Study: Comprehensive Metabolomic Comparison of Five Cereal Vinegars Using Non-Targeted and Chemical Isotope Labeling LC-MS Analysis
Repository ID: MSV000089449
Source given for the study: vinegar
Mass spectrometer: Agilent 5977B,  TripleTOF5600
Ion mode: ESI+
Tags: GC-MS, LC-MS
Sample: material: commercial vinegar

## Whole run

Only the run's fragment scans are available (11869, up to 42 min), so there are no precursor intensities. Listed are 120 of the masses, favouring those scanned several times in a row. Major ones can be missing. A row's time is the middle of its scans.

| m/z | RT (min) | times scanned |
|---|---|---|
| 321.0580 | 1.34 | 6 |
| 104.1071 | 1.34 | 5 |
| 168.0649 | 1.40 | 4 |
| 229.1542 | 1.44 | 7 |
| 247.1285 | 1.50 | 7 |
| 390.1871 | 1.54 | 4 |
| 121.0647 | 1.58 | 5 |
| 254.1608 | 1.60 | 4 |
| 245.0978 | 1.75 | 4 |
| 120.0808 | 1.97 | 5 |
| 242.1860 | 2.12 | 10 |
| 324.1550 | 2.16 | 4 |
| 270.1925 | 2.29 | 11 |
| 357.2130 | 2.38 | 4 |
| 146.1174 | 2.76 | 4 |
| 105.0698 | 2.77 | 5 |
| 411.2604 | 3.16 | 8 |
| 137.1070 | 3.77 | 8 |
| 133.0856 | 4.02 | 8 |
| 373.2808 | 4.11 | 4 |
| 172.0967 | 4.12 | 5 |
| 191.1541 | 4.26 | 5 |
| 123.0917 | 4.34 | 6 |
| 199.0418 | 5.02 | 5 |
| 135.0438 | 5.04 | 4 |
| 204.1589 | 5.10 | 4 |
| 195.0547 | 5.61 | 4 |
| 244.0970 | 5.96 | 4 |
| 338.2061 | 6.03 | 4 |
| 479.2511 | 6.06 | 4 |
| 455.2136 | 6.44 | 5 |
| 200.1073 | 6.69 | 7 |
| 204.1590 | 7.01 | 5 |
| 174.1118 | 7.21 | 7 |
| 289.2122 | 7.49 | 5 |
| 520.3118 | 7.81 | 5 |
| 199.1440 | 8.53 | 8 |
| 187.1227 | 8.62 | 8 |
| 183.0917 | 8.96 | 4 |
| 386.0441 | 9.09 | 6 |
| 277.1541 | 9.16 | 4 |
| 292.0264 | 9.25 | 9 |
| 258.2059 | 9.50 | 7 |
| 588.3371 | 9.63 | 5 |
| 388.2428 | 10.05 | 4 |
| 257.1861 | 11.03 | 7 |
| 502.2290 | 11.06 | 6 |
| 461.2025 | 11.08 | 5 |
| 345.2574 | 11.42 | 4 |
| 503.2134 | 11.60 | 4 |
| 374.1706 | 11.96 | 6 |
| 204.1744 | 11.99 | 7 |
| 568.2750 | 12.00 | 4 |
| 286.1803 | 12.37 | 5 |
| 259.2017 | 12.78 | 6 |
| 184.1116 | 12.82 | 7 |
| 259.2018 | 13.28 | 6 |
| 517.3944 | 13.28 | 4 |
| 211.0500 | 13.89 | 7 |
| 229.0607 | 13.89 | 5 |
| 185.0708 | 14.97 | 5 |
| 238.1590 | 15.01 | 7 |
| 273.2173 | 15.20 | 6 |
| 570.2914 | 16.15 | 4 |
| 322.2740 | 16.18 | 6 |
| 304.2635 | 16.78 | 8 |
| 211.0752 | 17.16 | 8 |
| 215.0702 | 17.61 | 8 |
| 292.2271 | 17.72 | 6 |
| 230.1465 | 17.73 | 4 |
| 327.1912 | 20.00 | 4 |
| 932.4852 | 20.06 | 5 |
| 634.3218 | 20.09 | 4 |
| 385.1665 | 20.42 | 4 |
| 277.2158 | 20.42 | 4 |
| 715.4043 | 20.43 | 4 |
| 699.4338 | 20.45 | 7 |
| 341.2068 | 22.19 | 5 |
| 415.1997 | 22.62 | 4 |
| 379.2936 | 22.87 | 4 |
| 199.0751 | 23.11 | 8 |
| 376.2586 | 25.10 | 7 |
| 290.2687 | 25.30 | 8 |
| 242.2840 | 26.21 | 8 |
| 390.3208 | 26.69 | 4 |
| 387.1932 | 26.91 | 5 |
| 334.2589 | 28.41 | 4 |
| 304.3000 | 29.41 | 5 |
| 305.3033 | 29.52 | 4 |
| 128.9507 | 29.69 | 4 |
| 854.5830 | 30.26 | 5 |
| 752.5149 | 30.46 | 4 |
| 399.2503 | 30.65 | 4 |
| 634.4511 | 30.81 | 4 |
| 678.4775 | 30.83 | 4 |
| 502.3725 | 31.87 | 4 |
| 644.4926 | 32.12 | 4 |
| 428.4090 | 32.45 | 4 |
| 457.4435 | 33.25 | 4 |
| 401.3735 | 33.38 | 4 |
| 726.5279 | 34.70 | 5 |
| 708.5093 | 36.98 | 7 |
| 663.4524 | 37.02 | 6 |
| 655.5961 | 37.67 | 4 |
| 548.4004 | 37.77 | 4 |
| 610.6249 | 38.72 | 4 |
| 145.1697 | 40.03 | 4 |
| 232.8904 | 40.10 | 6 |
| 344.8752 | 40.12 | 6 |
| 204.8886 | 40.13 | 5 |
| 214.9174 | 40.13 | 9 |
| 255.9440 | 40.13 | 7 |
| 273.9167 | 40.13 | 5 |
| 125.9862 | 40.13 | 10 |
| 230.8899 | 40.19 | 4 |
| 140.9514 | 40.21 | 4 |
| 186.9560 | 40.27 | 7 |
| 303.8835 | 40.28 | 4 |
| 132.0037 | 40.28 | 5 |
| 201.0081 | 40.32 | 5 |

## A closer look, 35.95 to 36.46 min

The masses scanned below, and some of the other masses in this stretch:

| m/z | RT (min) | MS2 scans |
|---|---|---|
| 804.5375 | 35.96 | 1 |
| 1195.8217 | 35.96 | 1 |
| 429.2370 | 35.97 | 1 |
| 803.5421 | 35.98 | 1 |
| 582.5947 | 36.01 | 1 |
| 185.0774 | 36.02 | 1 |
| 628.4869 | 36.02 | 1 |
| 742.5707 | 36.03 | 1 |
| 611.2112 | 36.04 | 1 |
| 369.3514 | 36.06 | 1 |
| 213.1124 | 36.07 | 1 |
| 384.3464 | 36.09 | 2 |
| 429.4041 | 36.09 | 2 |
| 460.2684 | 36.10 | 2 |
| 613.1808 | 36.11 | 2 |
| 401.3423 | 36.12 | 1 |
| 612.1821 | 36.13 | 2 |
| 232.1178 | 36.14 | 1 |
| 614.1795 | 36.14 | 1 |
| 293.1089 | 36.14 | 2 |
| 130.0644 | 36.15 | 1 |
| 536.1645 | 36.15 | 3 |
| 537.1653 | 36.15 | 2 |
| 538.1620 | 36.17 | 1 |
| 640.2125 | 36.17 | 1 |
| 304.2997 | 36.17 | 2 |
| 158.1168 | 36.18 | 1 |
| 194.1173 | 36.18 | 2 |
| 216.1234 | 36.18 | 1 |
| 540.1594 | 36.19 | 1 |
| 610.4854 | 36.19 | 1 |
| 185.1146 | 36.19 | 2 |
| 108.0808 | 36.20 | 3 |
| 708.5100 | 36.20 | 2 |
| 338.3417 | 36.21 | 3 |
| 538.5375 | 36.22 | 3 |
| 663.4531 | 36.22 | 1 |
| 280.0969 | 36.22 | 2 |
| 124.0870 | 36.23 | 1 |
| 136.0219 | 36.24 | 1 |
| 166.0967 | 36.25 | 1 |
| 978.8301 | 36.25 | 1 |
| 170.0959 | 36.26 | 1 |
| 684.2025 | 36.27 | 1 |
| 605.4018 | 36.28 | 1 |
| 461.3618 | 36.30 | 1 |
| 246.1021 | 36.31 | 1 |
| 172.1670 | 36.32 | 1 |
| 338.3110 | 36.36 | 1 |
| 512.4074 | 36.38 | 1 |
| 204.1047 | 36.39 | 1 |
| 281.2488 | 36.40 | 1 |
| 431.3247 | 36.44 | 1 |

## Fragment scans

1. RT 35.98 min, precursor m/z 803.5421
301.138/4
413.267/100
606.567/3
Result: Ion formula probably C48H76NaO8+.

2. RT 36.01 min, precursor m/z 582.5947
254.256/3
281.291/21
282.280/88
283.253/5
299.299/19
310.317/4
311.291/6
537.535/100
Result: [M+NH4]+ of C36H72N2O2; probably N-[2-(hexadecanoylamino)ethyl]octadecanamide, CCCCCCCCCCCCCCCCCC(=O)NCCNC(=O)CCCCCCCCCCCCCCC or a near isomer.
Annotated peaks:
  537.535: C34H69N2O2+ loss of C2H7N
  282.280: C18H36NO+

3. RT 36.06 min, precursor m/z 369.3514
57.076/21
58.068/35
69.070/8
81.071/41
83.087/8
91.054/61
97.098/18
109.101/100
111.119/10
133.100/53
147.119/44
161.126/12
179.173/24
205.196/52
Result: Candidate ion formulas, none certain: C27H45+ 0.76. Under C27H45+: fragments: 205.196 C15H25+, 133.100 C10H13+, 109.101 C8H13+, 91.054 C7H7+, 81.071 C6H9+, 69.070 C5H9+.

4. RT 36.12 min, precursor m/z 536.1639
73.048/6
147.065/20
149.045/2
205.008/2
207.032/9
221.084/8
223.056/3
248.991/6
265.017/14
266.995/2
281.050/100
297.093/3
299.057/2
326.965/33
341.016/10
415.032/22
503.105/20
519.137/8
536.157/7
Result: Reads as siloxane background ion.

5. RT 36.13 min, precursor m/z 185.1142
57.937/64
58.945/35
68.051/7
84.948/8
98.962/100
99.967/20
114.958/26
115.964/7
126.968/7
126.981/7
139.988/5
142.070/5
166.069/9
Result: Reads as inorganic or metal-containing ion.

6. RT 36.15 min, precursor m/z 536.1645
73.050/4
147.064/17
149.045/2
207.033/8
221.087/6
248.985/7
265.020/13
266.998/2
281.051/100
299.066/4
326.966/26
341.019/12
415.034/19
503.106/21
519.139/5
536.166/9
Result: Reads as siloxane background ion.

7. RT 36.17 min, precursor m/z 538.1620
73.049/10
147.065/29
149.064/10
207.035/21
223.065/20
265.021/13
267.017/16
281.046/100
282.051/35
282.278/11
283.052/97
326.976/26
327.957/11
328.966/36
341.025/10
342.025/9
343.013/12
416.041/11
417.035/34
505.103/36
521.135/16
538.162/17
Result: Losses from the precursor: NH3 to 521.135. Candidate ion formulas, none certain: C22H33N3NaO7S2+ 0.09.

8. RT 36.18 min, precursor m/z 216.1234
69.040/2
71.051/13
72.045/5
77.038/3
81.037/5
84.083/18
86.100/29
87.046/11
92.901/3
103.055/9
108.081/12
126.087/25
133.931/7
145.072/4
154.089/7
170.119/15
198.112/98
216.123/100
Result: Ion formula probably C10H18NO4+.
Annotated peaks:
  216.123: C10H18NO4+ (precursor)
  198.112: C10H16NO3+ loss of H2O
  170.119: C9H16NO2+ loss of CH2O2
  108.081: C7H10N+
  103.055: C8H7+
  72.045: C3H6NO+

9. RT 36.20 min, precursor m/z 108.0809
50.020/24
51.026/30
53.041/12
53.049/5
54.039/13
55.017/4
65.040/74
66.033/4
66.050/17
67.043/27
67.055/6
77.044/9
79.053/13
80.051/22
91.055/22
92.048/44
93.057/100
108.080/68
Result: Losses from the precursor: NH3 to 91.055. Fragments with one fitting formula: 91.055 C7H7+.

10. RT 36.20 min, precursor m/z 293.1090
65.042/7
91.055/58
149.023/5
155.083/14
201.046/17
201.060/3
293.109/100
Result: The ion is C19H18OP+.

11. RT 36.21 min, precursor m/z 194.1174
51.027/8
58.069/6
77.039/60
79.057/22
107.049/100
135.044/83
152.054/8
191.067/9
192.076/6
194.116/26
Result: The ion is C11H16NO2+.
Annotated peaks:
  194.116: C11H16NO2+ (precursor)
  135.044: C8H7O2+ loss of C3H9N
  107.049: C7H7O+ loss of C4H9NO
  77.039: C6H5+

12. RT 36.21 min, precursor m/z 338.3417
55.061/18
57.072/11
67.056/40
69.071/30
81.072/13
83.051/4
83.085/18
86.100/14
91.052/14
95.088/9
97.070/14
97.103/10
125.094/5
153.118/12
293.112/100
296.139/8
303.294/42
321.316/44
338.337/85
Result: Ion formula probably C22H44NO+. Much of the strong signal is not assigned to this ion.

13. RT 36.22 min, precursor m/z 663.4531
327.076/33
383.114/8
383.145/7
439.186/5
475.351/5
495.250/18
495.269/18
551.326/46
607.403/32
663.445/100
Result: Candidate ion formulas, none certain: C42H64O4P+ 0.24.

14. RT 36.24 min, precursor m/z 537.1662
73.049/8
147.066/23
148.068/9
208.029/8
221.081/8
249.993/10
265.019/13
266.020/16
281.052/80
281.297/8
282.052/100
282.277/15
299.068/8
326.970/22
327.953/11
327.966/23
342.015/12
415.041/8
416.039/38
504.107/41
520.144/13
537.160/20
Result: Reads as siloxane background ion. This scan alone may not settle the call.

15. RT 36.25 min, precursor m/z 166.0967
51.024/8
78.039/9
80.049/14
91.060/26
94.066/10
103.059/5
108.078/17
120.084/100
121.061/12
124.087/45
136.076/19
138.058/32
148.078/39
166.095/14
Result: Losses from the precursor: C2H2O to 124.087. Fragments with one fitting formula: 94.066 C6H8N+.

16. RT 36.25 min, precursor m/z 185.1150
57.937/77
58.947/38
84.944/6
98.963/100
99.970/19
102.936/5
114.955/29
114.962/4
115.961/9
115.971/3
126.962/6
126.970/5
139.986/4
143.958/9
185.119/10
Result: Reads as inorganic or metal-containing ion.

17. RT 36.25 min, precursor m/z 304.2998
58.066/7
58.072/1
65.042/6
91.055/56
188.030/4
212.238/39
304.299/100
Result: [M]+ of C21H38N: Benzododecinium, CCCCCCCCCCCC[N+](C)(C)Cc1ccccc1, or an isomer much like it. Likely class: Benzene and substituted derivatives.
Candidates for C21H38N [M]+, with the chance of each:
  Benzododecinium, CCCCCCCCCCCC[N+](C)(C)Cc1ccccc1 48%
  none of these 52%
Annotated peaks:
  304.299: C21H38N+ (precursor)
  212.238: C14H30N+ loss of C7H8
  91.055: C7H7+
  58.066: C3H8N+

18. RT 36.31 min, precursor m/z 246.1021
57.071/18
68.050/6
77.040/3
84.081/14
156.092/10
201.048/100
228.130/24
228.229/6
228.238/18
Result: Candidate ion formulas, none certain: C15H17ClN+ 0.63. Top candidate: [M+H]+ of C15H16ClN. Under C15H17ClN+: assigned product ions: 201.048 C13H10Cl+, 84.081 C5H10N+, 68.050 C4H6N+, 57.071 C4H9+.

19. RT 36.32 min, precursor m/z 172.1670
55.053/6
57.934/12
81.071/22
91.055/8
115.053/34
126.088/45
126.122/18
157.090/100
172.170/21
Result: Fragments with one fitting formula: 55.053 C4H7+.

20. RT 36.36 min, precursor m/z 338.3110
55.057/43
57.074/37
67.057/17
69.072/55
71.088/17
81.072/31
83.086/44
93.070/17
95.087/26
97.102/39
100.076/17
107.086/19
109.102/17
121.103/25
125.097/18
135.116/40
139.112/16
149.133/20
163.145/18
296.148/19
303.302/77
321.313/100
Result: Fragments with one fitting formula: 109.102 C8H13+, 107.086 C8H11+, 97.102 C7H13+, 93.070 C7H9+, 83.086 C6H11+.

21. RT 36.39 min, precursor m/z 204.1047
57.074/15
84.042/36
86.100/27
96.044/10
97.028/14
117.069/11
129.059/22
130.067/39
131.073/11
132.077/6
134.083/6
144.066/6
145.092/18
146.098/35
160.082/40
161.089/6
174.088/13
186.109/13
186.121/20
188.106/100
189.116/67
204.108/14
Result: Fragments with one fitting formula: 146.098 C10H12N+.

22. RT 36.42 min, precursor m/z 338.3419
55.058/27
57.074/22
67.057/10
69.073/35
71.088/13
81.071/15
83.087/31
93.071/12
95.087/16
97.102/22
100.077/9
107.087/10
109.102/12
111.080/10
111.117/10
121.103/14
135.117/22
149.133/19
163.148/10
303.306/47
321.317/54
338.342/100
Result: Likely formula C22H43NO ([M+H]+, ion C22H44NO+).
Annotated peaks:
  338.342: C22H44NO+ (precursor)
  321.317: C22H41O+ loss of NH3
  303.306: C22H39+ loss of H2O + NH3
  163.148: C12H19+
  149.133: C11H17+
  135.117: C10H15+
  121.103: C9H13+
  111.117: C8H15+
  111.080: C7H11O+
  109.102: C8H13+
  100.077: C5H10NO+
  97.102: C7H13+
  95.087: C7H11+

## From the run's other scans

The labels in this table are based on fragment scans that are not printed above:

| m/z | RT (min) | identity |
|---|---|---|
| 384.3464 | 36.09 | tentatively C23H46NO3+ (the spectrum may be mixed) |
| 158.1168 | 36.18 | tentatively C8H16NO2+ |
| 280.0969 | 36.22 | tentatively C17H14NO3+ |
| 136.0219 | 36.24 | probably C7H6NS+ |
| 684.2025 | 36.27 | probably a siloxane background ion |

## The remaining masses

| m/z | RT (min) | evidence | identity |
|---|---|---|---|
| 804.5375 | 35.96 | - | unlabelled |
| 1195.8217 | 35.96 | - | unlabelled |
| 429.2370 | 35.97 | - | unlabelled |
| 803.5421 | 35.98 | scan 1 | tentatively C48H76NaO8+ |
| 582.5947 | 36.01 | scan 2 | likely N-[2-(hexadecanoylamino)ethyl]octadecanamide or an isomer, C36H72N2O2 [M+NH4]+, usually a lab contaminant |
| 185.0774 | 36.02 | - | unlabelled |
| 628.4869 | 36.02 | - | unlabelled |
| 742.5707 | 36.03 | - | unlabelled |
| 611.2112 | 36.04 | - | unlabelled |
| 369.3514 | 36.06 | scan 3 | unlabelled |
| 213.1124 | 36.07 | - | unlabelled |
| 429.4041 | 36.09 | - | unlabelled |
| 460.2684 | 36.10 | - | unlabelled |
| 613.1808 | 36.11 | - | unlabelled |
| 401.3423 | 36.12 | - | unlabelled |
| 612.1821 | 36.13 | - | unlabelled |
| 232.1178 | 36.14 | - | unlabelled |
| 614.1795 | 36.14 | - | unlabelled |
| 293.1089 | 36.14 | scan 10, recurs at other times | probably C19H18OP+ (perhaps background, or a peak's tail) |
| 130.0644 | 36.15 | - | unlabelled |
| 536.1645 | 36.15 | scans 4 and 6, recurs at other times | probably a siloxane background ion (perhaps background, or a peak's tail) |
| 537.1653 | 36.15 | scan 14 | probably a siloxane background ion |
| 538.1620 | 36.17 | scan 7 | unlabelled |
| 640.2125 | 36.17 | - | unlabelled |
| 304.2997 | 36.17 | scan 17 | Benzododecinium or an isomer, C21H38N [M]+, usually a lab contaminant |
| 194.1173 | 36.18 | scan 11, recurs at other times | C11H16NO2+ (perhaps background, or a peak's tail) |
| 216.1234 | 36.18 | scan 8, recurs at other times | tentatively C10H18NO4+ (perhaps background, or a peak's tail) |
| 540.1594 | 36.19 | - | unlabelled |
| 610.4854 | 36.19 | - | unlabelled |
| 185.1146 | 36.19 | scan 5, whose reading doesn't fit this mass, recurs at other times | unlabelled (perhaps background, or a peak's tail) |
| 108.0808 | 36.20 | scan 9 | unlabelled |
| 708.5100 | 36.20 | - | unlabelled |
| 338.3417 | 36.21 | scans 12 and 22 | probably C22H43NO [M+H]+ |
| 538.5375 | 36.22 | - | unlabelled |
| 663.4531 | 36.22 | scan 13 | unlabelled |
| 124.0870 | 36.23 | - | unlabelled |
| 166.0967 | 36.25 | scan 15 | unlabelled |
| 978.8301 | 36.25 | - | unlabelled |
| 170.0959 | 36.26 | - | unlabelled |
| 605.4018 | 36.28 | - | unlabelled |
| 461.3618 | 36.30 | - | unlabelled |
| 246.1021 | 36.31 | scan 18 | unlabelled |
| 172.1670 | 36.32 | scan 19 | unlabelled |
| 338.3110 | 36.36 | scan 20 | unlabelled |
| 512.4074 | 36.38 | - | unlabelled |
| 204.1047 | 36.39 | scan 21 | unlabelled |
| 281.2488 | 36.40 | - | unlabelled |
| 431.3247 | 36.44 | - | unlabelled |